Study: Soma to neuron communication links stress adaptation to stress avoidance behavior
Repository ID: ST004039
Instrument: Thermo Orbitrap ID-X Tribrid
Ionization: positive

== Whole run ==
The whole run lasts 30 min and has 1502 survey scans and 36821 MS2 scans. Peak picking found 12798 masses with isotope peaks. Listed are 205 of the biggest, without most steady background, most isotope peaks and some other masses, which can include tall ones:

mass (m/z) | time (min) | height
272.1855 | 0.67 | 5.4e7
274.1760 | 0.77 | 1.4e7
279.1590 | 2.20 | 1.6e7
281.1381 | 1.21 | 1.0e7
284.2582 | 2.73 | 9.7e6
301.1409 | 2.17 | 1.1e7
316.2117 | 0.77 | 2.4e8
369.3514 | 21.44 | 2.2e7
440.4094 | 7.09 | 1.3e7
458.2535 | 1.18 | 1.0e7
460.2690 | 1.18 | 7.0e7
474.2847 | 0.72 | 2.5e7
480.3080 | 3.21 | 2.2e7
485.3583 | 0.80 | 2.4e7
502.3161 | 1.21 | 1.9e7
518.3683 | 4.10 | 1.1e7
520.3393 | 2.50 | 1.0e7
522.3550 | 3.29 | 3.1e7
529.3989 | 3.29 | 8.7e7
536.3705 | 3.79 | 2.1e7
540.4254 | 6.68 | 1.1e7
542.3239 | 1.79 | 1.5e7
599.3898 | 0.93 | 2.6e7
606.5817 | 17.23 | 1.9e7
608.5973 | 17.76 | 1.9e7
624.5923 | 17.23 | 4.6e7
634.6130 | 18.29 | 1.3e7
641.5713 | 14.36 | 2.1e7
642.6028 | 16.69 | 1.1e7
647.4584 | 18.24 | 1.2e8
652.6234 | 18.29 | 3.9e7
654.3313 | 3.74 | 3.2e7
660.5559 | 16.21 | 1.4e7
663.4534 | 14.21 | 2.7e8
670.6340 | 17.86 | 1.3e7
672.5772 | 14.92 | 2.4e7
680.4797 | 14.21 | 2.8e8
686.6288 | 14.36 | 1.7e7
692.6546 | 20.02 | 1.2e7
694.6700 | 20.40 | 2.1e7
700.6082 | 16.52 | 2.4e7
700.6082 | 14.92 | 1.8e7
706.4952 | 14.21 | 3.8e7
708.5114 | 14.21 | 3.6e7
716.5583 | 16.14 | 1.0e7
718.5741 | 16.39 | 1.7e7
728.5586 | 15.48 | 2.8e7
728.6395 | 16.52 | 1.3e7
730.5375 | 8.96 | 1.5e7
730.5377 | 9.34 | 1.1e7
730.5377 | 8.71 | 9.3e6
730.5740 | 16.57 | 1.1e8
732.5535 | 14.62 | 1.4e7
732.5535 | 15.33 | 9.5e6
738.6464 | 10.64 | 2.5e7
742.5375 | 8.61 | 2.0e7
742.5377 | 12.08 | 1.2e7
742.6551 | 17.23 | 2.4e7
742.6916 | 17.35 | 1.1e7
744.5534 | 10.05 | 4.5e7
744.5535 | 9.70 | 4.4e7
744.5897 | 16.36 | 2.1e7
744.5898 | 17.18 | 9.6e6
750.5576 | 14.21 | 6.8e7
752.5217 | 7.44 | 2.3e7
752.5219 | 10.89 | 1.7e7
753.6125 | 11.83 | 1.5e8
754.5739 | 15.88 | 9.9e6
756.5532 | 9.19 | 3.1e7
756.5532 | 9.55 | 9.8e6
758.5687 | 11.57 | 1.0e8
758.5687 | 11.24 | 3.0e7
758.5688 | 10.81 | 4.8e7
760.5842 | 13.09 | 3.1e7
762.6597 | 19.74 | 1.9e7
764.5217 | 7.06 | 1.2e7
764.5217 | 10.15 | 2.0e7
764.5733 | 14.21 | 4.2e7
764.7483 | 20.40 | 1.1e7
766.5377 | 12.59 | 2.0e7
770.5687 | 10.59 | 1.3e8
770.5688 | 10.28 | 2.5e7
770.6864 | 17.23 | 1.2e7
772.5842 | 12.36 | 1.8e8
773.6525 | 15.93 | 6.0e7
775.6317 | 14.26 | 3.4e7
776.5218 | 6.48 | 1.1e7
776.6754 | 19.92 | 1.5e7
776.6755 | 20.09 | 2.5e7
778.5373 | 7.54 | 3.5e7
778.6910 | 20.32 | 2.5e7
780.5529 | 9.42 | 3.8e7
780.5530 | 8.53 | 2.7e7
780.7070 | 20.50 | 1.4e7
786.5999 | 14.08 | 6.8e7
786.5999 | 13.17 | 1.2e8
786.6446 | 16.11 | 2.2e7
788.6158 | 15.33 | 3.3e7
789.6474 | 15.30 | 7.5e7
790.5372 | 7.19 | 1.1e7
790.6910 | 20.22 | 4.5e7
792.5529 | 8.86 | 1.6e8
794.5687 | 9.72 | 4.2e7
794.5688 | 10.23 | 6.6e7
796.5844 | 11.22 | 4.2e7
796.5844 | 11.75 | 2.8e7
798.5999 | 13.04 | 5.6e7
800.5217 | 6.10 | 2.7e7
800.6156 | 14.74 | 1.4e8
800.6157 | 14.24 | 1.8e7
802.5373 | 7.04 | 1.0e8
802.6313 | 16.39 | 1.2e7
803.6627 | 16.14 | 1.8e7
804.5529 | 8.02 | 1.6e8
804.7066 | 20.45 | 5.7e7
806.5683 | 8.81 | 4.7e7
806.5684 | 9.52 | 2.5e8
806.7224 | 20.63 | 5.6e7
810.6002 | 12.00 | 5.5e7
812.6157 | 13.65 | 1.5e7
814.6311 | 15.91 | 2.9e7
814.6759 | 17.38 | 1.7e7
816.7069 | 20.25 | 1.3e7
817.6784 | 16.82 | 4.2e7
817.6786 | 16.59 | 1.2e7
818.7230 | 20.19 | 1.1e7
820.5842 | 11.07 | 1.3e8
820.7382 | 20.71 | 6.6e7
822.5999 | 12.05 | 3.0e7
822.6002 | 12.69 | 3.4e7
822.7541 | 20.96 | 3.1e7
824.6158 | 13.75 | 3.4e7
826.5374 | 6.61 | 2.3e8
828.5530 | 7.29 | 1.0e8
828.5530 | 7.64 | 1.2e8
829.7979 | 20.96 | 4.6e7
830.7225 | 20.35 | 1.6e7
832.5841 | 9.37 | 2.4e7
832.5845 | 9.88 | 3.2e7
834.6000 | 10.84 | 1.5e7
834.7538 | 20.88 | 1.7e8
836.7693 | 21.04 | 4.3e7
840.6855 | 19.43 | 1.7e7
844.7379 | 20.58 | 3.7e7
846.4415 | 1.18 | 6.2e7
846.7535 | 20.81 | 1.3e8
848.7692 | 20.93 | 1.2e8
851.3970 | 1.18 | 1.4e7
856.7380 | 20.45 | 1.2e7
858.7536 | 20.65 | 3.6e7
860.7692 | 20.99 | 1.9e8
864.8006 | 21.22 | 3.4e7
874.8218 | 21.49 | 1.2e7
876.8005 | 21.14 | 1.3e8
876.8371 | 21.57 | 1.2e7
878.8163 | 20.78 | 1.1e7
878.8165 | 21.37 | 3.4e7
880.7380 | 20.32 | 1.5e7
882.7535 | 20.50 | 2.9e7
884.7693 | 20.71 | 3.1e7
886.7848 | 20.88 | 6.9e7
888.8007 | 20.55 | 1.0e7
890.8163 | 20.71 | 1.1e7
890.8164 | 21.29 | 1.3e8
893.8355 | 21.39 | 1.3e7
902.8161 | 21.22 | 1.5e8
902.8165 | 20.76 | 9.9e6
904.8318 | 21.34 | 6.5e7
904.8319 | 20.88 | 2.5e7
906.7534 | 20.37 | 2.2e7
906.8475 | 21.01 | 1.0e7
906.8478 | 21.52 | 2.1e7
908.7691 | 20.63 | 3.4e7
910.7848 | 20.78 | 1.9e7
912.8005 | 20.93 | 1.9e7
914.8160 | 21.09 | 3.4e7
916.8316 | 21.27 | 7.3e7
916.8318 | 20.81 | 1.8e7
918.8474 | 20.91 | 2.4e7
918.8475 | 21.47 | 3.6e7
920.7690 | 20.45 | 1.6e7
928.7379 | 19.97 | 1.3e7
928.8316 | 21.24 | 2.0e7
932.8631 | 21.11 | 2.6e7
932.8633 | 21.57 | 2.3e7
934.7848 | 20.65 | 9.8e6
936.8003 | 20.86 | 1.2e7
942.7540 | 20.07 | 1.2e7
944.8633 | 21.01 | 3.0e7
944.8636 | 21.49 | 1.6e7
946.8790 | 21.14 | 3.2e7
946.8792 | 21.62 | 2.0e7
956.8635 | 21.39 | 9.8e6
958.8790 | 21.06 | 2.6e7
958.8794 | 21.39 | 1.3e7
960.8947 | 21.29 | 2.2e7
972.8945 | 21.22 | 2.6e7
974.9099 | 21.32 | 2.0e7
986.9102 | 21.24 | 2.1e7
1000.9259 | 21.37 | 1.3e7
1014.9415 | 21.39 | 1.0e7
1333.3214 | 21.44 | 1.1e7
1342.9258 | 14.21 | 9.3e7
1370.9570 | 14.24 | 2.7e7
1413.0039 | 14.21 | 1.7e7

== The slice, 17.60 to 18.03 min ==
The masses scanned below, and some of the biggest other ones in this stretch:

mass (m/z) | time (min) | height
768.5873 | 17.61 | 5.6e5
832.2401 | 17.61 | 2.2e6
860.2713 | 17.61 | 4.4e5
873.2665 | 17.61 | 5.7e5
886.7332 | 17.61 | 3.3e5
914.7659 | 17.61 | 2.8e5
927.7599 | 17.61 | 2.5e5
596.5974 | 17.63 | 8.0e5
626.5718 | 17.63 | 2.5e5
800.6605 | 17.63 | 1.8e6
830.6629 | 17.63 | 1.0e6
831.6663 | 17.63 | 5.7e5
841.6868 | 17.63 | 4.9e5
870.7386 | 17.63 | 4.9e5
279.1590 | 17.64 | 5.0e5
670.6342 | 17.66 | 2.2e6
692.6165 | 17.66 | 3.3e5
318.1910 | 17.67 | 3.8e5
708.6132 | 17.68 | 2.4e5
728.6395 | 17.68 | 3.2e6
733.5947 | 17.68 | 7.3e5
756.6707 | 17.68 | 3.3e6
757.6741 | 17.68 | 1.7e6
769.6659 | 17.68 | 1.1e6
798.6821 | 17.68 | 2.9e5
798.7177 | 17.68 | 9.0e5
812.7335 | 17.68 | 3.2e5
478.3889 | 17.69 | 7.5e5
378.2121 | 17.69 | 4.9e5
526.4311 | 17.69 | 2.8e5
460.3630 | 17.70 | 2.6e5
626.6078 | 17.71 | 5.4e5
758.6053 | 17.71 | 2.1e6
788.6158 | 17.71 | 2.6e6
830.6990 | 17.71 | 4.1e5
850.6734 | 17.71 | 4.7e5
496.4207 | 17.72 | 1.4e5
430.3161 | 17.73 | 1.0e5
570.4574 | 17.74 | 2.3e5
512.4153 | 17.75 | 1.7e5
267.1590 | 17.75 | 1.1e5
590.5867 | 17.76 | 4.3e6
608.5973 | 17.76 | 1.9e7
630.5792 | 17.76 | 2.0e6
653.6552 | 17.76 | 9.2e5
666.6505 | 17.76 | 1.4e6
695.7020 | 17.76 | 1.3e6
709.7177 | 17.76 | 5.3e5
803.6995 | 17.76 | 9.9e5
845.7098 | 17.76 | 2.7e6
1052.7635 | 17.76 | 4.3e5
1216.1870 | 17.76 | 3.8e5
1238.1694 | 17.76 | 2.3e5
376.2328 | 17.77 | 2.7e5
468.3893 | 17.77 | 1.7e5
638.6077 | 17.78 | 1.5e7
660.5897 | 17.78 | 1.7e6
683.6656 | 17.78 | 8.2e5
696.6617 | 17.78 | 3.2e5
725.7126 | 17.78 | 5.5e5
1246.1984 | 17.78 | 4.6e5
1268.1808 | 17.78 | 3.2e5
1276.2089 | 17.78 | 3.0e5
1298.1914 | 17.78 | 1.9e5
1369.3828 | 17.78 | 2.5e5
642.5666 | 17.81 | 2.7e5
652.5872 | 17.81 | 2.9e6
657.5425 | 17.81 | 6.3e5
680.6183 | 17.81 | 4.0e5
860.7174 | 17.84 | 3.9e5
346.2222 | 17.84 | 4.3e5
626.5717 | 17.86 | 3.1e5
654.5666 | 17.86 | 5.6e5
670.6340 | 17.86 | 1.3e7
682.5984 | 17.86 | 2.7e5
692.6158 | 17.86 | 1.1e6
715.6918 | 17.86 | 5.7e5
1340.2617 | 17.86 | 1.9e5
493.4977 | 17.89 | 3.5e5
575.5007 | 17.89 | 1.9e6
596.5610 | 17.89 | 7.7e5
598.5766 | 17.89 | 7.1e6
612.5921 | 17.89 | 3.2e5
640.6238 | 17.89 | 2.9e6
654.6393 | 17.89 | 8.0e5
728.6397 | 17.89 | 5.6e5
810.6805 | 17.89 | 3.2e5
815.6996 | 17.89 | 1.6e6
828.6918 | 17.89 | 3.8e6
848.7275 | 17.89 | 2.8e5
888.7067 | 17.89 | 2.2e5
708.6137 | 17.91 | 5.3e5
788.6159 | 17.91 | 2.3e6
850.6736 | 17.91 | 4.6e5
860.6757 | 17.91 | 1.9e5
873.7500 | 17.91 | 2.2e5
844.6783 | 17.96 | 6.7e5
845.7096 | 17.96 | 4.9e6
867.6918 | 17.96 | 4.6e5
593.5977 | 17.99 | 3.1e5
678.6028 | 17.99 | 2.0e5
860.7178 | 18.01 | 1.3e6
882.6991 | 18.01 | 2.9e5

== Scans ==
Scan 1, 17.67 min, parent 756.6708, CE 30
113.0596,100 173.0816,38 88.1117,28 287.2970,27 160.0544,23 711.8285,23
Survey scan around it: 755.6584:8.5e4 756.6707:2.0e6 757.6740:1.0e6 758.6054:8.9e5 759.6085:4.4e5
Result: Tentative composition C45H90NO7+. A better scan would help confirm this.
Peak assignments: 113.0596 C6H9O2+

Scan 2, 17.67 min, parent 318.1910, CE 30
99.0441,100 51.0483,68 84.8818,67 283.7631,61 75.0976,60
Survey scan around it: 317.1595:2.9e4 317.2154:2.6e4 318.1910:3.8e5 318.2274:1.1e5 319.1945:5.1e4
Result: Tentative composition C15H28NO6+. A better scan would help confirm this. Some main peaks are unassigned, so the spectrum may be mixed.

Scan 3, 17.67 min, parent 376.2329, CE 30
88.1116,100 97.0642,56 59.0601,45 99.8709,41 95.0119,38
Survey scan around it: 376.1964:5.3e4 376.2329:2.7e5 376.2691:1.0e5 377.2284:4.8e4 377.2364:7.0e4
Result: Tentative composition C18H34NO7+. A better scan would help confirm this.
Peak assignments: 97.0642 C6H9O+ | 95.0119 C5H3O2+ | 88.1116 C5H14N+

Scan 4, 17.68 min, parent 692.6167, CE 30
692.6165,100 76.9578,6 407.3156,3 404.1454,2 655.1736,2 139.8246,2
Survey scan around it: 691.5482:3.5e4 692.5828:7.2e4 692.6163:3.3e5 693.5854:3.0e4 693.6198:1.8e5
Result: Composition C41H83NNaO5+; not identified further. This ion alone may not settle the call.

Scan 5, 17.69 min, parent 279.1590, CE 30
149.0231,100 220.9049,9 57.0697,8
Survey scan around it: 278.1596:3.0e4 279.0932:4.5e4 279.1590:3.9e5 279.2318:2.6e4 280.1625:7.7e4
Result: Likely formula C16H22O4 ([M+H]+, ion C16H23O4+). Class: Benzene and substituted derivatives.
Chance of each structure for C16H22O4 [M+H]+: Dibutyl phthalate, CCCCOC(=O)c1ccccc1C(=O)OCCCC (0.32) | Diisobutyl phthalate, CC(C)COC(=O)c1ccccc1C(=O)OCC(C)C (0.10) | Octyl hydrogen phthalate, CCCCCCCCOC(=O)c1ccccc1C(=O)O (0.09) | not listed (0.49)
Peak assignments: 149.0231 C8H5O3+ | 57.0697 C4H9+

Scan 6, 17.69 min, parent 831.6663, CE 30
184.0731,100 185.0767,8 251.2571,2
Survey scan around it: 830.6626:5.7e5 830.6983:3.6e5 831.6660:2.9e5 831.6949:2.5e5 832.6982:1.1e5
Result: Probably PC 39:1, C47H92NO8P, as [M+H]+. What was isolated is the M+1 isotope of that ion. The spectrum may be mixed.

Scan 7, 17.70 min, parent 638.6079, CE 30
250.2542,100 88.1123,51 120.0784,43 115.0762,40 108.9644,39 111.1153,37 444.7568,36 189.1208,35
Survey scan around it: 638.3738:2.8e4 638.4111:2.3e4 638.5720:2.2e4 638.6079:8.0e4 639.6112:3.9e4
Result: Tentative composition C40H80NO4+. The spectrum may be mixed.

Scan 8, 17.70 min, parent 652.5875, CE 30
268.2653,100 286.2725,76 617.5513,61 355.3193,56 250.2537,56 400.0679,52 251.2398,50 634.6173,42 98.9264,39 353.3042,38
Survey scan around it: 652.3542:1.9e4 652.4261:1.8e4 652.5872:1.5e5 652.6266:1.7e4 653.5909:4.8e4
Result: Tentative composition C40H78NO5+.

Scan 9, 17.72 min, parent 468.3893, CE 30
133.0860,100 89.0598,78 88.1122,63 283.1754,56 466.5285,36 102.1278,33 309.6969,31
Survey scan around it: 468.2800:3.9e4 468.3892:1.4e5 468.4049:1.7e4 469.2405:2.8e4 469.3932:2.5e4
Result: Tentative composition C24H54NO7+.
Peak assignments: 283.1754 C12H27O7+

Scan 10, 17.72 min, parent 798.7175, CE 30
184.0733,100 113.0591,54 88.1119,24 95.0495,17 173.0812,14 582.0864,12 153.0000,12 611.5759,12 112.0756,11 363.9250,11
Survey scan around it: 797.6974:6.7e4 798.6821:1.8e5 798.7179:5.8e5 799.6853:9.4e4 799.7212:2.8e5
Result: Small ions: 113.0591 C6H9O2+, 112.0756 C6H10NO+, 88.1119 C5H14N+.

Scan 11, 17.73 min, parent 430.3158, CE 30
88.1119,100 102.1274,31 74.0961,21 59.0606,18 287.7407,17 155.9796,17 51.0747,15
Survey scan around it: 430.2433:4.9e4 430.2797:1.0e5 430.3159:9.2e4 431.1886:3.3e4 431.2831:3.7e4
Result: Small ions: 102.1274 C6H16N+, 88.1119 C5H14N+, 74.0961 C4H12N+, 59.0606 C2H7N2+. Formula candidates: C23H44NO6+, score 0.48. The spectrum may be mixed.

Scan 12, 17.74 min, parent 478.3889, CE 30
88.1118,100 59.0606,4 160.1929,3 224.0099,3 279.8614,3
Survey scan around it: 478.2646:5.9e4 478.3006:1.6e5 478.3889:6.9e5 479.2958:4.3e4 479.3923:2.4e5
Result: Tentative composition C29H52NO4+. Class: Steroids and steroid derivatives.
Peak assignments: 88.1118 C5H14N+

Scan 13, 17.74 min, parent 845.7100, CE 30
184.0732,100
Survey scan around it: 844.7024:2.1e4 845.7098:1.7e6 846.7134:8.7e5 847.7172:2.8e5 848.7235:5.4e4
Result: Tentative composition C48H98N2O7P+.
Peak assignments: 184.0732 C5H15NO4P+

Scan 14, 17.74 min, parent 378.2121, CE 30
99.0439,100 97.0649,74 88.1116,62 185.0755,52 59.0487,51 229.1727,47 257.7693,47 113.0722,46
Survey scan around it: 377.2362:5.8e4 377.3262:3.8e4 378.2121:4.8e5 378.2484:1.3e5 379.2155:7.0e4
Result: Composition C17H32NO8+; not identified further. A better scan would help confirm this.
Peak assignments: 99.0439 C5H7O2+ | 97.0649 C6H9O+ | 59.0487 C3H7O+

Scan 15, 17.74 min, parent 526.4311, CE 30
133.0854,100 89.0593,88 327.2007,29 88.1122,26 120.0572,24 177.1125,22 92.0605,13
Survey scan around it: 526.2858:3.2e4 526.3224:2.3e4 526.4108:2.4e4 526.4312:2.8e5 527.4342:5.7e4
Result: Composition C27H60NO8+; not identified further. Class: Organooxygen compounds.
Peak assignments: 327.2007 C14H31O8+ | 120.0572 C8H8O+•

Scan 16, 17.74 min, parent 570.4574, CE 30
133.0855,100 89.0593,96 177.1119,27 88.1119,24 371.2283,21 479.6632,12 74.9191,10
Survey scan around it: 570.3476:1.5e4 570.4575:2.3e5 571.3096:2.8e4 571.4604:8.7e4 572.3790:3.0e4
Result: Composition C29H64NO9+; not identified further. Class: Organooxygen compounds.
Peak assignments: 177.1119 C8H17O4+ | 133.0855 C6H13O3+ | 89.0593 C4H9O2+

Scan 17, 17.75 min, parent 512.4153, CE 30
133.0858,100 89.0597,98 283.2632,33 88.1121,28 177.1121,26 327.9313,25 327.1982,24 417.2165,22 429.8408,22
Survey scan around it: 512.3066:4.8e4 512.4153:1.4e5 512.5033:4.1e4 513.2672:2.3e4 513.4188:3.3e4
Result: Composition C26H58NO8+; not identified further. Class: Organooxygen compounds.
Peak assignments: 177.1121 C8H17O4+ | 133.0858 C6H13O3+ | 89.0597 C4H9O2+

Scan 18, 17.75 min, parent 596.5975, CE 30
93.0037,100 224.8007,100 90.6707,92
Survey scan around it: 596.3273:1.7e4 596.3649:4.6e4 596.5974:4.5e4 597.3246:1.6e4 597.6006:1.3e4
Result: Tentative composition C38H78NO3+. A better scan would help confirm this. Some main peaks are unassigned, so the spectrum may be mixed. The spectrum may be mixed.

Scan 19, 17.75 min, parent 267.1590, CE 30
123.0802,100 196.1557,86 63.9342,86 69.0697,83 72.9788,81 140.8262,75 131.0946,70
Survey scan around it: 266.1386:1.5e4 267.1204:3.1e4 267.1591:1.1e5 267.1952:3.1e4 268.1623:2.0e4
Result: Tentative composition C15H23O4+. Some main peaks are unassigned, so the spectrum may be mixed.

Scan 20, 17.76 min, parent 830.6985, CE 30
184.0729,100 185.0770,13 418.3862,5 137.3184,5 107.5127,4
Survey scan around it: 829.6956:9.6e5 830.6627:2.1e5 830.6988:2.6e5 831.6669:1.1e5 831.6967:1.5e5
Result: Probably PC O-40:1, C48H96NO7P, as [M+H]+.
Peak assignments: 184.0729 C5H15NO4P+

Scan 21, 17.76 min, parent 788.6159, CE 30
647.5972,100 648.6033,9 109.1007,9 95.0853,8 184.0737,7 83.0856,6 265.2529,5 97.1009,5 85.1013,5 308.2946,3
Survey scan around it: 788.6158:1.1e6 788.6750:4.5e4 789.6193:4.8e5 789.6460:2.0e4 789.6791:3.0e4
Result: Composition C44H87NO8P+; not identified further. Class: Glycerophospholipids.
Peak assignments: 647.5972 C42H79O4+ | 265.2529 C18H33O+ | 184.0737 C5H15NO4P+ | 109.1007 C8H13+ | 97.1009 C7H13+ | 95.0853 C7H11+ | 85.1013 C6H13+ | 83.0856 C6H11+

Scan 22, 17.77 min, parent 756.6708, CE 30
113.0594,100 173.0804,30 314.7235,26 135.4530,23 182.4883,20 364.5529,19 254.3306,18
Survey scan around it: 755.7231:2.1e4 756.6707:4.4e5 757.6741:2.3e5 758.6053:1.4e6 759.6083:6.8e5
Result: Tentative composition C45H90NO7+. A better scan would help confirm this.
Peak assignments: 173.0804 C8H13O4+ | 113.0594 C6H9O2+

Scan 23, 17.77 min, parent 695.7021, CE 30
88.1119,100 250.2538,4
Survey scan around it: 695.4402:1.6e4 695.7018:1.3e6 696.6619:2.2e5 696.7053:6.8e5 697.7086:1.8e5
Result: Small ions: 88.1119 C5H14N+. Formula candidates: C44H91N2O3+, score 0.82. If right, neutral C44H90N2O3, [M+H]+.

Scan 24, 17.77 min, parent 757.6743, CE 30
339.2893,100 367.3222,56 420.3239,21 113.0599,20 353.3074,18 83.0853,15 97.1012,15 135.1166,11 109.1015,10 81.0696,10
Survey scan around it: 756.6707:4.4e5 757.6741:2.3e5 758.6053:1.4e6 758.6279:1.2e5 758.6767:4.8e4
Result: Tentative composition C45H90NO7+. What was isolated is the M+1 isotope of that ion.

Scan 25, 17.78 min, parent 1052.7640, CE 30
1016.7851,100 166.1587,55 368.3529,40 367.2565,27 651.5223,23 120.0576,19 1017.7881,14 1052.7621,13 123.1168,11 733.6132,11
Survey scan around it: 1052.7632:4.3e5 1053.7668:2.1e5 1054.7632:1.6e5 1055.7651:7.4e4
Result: Mass differences fit HCl to 1016.7851. Small ions: 166.1587 C11H20N+, 123.1168 C9H15+.

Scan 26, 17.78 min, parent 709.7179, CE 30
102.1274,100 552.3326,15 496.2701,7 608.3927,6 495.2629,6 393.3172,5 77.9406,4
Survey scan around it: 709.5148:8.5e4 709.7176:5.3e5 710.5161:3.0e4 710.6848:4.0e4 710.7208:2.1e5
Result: Small ions: 102.1274 C6H16N+. Formula candidates: C45H93N2O3+, score 0.25.

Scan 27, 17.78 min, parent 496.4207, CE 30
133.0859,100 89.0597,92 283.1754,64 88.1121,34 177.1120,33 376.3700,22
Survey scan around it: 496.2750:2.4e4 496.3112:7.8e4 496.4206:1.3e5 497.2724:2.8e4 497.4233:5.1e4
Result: Composition C26H58NO7+; not identified further.
Peak assignments: 283.1754 C12H27O7+

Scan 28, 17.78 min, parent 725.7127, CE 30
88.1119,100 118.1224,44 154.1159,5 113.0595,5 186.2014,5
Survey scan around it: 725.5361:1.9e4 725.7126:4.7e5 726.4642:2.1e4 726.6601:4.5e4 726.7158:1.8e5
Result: Small ions: 118.1224 C6H16NO+, 113.0595 C6H9O2+, 88.1119 C5H14N+. Formula candidates: C45H93N2O4+, score 0.37.

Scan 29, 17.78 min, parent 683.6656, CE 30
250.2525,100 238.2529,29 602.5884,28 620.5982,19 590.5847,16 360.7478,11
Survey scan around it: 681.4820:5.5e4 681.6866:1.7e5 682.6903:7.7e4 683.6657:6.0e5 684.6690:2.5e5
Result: Tentative composition C42H87N2O4+.
Peak assignments: 620.5982 C40H78NO3+ | 590.5847 C39H76NO2+ | 250.2525 C17H32N+ | 238.2529 C16H32N+

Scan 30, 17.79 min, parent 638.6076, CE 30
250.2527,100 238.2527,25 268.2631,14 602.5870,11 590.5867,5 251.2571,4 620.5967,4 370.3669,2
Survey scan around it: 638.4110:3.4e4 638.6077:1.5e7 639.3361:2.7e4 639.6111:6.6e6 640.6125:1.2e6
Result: Probably Cer 40:1;O3, C40H79NO4, as [M+H]+.
Peak assignments: 602.5870 C40H76NO2+ (loss of 2 H2O) | 590.5867 C39H76NO2+ (loss of CH4O2) | 268.2631 C17H34NO+ | 250.2527 C17H32N+ | 238.2527 C16H32N+

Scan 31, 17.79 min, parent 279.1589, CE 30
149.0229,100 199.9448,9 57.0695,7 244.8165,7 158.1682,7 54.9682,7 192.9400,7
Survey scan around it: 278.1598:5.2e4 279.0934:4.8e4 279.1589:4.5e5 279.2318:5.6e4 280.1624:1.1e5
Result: Likely formula C16H22O4 ([M+H]+, ion C16H23O4+). Class: Benzene and substituted derivatives.
Peak assignments: 149.0229 C8H5O3+ | 57.0695 C4H9+

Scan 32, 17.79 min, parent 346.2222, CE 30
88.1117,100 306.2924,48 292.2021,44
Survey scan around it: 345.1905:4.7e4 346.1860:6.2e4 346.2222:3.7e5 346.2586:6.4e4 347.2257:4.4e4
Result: Tentative composition C17H32NO6+. A better scan would help confirm this.
Peak assignments: 88.1117 C5H14N+

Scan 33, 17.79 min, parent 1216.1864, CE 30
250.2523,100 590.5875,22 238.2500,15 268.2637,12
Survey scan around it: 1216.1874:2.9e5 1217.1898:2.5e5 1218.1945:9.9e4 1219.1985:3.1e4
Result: Tentative composition C78H155N2O6+.
Peak assignments: 268.2637 C17H34NO+ | 250.2523 C17H32N+

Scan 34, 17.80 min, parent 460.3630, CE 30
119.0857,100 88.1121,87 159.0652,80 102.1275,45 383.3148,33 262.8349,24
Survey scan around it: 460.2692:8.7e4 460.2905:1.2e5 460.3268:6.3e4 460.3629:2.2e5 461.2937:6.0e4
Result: Composition C25H50NO6+; not identified further.
Peak assignments: 383.3148 C23H43O4+ (loss of C2H7NO2) | 159.0652 C7H11O4+ | 119.0857 C9H11+

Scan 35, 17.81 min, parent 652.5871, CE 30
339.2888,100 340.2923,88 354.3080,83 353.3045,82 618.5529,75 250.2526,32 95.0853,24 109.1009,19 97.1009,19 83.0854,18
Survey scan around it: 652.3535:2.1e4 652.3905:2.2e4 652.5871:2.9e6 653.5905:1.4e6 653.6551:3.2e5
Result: Composition C40H78NO5+; not identified further. Class: Glycerolipids.
Peak assignments: 353.3045 C22H41O3+ | 339.2888 C21H39O3+ | 250.2526 C17H32N+ | 109.1009 C8H13+ | 97.1009 C7H13+ | 95.0853 C7H11+ | 83.0854 C6H11+

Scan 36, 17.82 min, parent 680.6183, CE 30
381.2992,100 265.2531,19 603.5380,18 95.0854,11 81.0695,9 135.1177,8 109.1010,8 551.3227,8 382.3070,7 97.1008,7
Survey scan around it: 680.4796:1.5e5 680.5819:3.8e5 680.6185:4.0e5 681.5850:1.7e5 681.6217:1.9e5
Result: Tentative composition C42H82NO5+.
Peak assignments: 381.2992 C23H41O4+ | 109.1010 C8H13+ | 97.1008 C7H13+ | 95.0854 C7H11+ | 81.0695 C6H9+

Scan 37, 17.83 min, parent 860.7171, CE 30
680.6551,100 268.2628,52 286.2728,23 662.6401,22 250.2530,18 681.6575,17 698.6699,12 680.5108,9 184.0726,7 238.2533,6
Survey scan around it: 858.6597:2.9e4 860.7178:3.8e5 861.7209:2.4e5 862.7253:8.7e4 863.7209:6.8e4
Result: Likely formula C49H97NO10 ([M+H]+, ion C49H98NO10+). Class: Sphingolipids.
Peak assignments: 680.6551 C43H86NO4+ | 286.2728 C17H36NO2+ | 268.2628 C17H34NO+ | 250.2530 C17H32N+ | 238.2533 C16H32N+

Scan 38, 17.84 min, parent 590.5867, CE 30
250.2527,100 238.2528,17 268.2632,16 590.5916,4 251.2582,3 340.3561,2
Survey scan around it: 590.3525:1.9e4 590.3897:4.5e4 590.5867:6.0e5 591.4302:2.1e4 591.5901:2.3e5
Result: Composition C39H76NO2+; not identified further. Class: Sphingolipids.
Peak assignments: 590.5916 C39H76NO2+ (precursor) | 268.2632 C17H34NO+ | 250.2527 C17H32N+ | 238.2528 C16H32N+

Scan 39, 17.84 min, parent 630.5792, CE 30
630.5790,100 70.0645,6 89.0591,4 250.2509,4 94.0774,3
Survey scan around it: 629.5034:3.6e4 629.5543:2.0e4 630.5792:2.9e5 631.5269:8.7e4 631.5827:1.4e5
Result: [M+Na]+ of Cer 39:1;O2, C39H77NO3. This ion alone may not settle the call.
Peak assignments: 630.5790 C39H77NNaO3+ (precursor) | 250.2509 C15H33NNa+ | 70.0645 C4H8N+

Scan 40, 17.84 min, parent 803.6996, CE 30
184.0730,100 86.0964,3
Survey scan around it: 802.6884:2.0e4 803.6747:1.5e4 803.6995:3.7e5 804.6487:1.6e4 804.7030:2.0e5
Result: sphingomyelin; SM 41:0;O2; C46H95N2O6P; [M+H]+.
Peak assignments: 184.0730 C5H15NO4P+

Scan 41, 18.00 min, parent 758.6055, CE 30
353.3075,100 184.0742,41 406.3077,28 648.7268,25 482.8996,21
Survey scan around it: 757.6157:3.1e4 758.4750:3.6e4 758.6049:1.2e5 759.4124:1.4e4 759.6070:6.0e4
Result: A weak lead: PE O-38:2, C43H84NO7P, [M+H]+.
Peak assignments: 406.3077 C21H45NO4P+ | 353.3075 C25H39N+•

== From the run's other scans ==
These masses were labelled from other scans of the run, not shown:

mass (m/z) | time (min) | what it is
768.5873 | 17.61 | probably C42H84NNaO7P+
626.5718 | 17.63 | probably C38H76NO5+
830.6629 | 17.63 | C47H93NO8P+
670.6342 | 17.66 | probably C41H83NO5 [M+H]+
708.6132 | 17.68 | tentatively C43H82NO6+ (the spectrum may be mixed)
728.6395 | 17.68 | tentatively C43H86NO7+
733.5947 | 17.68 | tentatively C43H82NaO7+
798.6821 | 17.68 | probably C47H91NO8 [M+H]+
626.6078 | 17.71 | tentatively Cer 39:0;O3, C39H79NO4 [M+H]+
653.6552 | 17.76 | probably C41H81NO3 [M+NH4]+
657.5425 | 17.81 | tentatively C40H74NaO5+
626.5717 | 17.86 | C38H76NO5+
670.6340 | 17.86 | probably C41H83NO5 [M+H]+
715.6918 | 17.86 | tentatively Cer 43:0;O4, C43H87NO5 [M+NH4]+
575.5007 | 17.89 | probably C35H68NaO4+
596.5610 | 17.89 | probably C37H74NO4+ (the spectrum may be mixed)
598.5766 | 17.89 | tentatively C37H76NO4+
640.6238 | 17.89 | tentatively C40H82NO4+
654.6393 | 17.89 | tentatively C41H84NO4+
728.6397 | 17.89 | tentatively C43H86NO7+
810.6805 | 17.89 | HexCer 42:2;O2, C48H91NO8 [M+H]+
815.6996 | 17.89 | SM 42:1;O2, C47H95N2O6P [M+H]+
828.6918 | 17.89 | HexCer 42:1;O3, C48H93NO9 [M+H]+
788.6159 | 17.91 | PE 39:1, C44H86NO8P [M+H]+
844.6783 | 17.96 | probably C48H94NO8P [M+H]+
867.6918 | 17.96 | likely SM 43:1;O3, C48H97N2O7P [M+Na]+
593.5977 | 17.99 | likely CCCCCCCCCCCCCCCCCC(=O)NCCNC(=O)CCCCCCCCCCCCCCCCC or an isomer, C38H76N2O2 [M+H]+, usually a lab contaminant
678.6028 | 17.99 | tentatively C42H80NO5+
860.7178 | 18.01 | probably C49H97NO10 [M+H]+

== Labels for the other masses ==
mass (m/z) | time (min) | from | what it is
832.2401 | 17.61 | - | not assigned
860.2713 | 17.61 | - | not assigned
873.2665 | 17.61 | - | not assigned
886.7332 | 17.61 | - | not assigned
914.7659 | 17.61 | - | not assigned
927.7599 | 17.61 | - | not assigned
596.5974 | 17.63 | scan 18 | tentatively C38H78NO3+ (the spectrum may be mixed)
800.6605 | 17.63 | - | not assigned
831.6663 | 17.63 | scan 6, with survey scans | probably an isotope peak of 830.6629
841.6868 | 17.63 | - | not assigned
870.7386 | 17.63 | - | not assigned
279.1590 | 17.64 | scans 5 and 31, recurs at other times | probably C16H22O4 [M+H]+ (perhaps background, or a peak's tail)
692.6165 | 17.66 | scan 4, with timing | probably [M+Na]+ of the molecule that gives 670.6342 (C41H83NO5)
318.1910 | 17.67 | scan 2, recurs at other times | tentatively C15H28NO6+ (the spectrum may be mixed) (perhaps background, or a peak's tail)
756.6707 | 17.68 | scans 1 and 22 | tentatively C45H90NO7+
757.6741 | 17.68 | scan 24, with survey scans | probably an isotope peak of 756.6707
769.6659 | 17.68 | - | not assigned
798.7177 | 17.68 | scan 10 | not assigned
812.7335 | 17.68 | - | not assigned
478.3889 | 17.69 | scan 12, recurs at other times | tentatively C29H52NO4+ (perhaps background, or a peak's tail)
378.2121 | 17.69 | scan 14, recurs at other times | probably C17H32NO8+ (perhaps background, or a peak's tail)
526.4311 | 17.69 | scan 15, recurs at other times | C27H60NO8+ (perhaps background, or a peak's tail)
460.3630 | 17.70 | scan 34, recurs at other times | C25H50NO6+ (perhaps background, or a peak's tail)
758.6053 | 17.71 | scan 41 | tentatively PE O-38:2, C43H84NO7P [M+H]+
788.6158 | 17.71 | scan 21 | C44H87NO8P+
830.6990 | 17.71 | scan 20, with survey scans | probably an isotope peak of 828.6918, and not the ion that its scan alone suggests
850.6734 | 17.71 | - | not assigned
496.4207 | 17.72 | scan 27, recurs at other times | C26H58NO7+ (perhaps background, or a peak's tail)
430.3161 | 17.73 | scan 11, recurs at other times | not assigned (perhaps background, or a peak's tail)
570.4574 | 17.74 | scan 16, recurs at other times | C29H64NO9+ (perhaps background, or a peak's tail)
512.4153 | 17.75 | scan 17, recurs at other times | C26H58NO8+ (perhaps background, or a peak's tail)
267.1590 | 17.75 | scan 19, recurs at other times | tentatively C15H23O4+ (the spectrum may be mixed) (perhaps background, or a peak's tail)
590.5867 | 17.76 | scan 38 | C39H76NO2+
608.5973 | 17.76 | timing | probably [M+H]+ of the molecule that gives 630.5792 (likely Cer 39:1;O2)
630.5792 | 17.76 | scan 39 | likely Cer 39:1;O2, C39H77NO3 [M+Na]+
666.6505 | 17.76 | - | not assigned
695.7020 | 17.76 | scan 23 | not assigned
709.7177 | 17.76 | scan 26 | not assigned
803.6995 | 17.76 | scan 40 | SM 41:0;O2, C46H95N2O6P [M+H]+
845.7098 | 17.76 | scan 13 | tentatively C48H98N2O7P+
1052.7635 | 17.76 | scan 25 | not assigned
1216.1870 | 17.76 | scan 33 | tentatively C78H155N2O6+
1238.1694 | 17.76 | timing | probably [2M+Na]+ of the molecule that gives 630.5792 (likely Cer 39:1;O2)
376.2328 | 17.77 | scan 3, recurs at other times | tentatively C18H34NO7+ (perhaps background, or a peak's tail)
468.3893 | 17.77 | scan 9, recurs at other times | tentatively C24H54NO7+ (perhaps background, or a peak's tail)
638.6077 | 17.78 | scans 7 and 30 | likely Cer 40:1;O3, C40H79NO4 [M+H]+
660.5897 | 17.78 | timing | probably [M+Na]+ of the molecule that gives 638.6077 (likely Cer 40:1;O3)
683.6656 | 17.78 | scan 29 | tentatively C42H87N2O4+
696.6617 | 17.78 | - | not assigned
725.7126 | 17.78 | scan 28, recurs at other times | not assigned (perhaps background, or a peak's tail)
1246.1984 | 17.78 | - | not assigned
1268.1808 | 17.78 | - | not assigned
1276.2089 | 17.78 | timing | probably [2M+H]+ of the molecule that gives 638.6077 (likely Cer 40:1;O3)
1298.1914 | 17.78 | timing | probably [2M+Na]+ of the molecule that gives 638.6077 (likely Cer 40:1;O3)
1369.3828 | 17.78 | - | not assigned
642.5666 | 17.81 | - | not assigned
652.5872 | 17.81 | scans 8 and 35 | tentatively C40H78NO5+
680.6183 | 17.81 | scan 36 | tentatively C42H82NO5+
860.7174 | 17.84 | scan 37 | probably C49H97NO10 [M+H]+
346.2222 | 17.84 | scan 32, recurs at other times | tentatively C17H32NO6+ (perhaps background, or a peak's tail)
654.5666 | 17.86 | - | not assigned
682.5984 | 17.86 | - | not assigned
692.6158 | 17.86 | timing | probably [M+Na]+ of the molecule that gives 670.6340 (C41H83NO5)
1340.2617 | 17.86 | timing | probably [2M+H]+ of the molecule that gives 670.6340 (C41H83NO5)
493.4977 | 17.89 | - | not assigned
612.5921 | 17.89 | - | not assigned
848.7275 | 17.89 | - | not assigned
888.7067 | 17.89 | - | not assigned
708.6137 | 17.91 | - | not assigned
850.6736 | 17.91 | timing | probably [M+Na]+ of the molecule that gives 828.6918 (HexCer 42:1;O3)
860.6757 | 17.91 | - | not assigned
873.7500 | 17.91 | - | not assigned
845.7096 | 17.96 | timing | probably [M+H]+ of the molecule that gives 867.6918 (likely SM 43:1;O3)
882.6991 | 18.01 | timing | probably [M+Na]+ of the molecule that gives 860.7178 (C49H97NO10)

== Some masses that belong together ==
- At 17.66 min, 2 masses probably come from one molecule, C41H83NO5: 670.6342 [M+H]+ and 692.6165 [M+Na]+.
- At 17.76 min, 3 masses probably come from one molecule, likely Cer 39:1;O2 (C39H77NO3): 630.5792 [M+Na]+, 608.5973 [M+H]+ and 1238.1694 [2M+Na]+.
- At 17.78 min, 4 masses probably come from one molecule, likely Cer 40:1;O3 (C40H79NO4): 638.6077 [M+H]+, 660.5897 [M+Na]+, 1276.2089 [2M+H]+ and 1298.1914 [2M+Na]+.
- At 17.86 min, 3 masses probably come from one molecule, C41H83NO5: 670.6340 [M+H]+, 692.6158 [M+Na]+ and 1340.2617 [2M+H]+.
- At 17.89 min, 2 masses probably come from one molecule, HexCer 42:1;O3 (C48H93NO9): 828.6918 [M+H]+ and 850.6736 [M+Na]+.
- At 17.96 min, 2 masses probably come from one molecule, likely SM 43:1;O3 (C48H97N2O7P): 867.6918 [M+Na]+ and 845.7096 [M+H]+.
- At 18.01 min, 2 masses probably come from one molecule, C49H97NO10: 860.7178 [M+H]+ and 882.6991 [M+Na]+.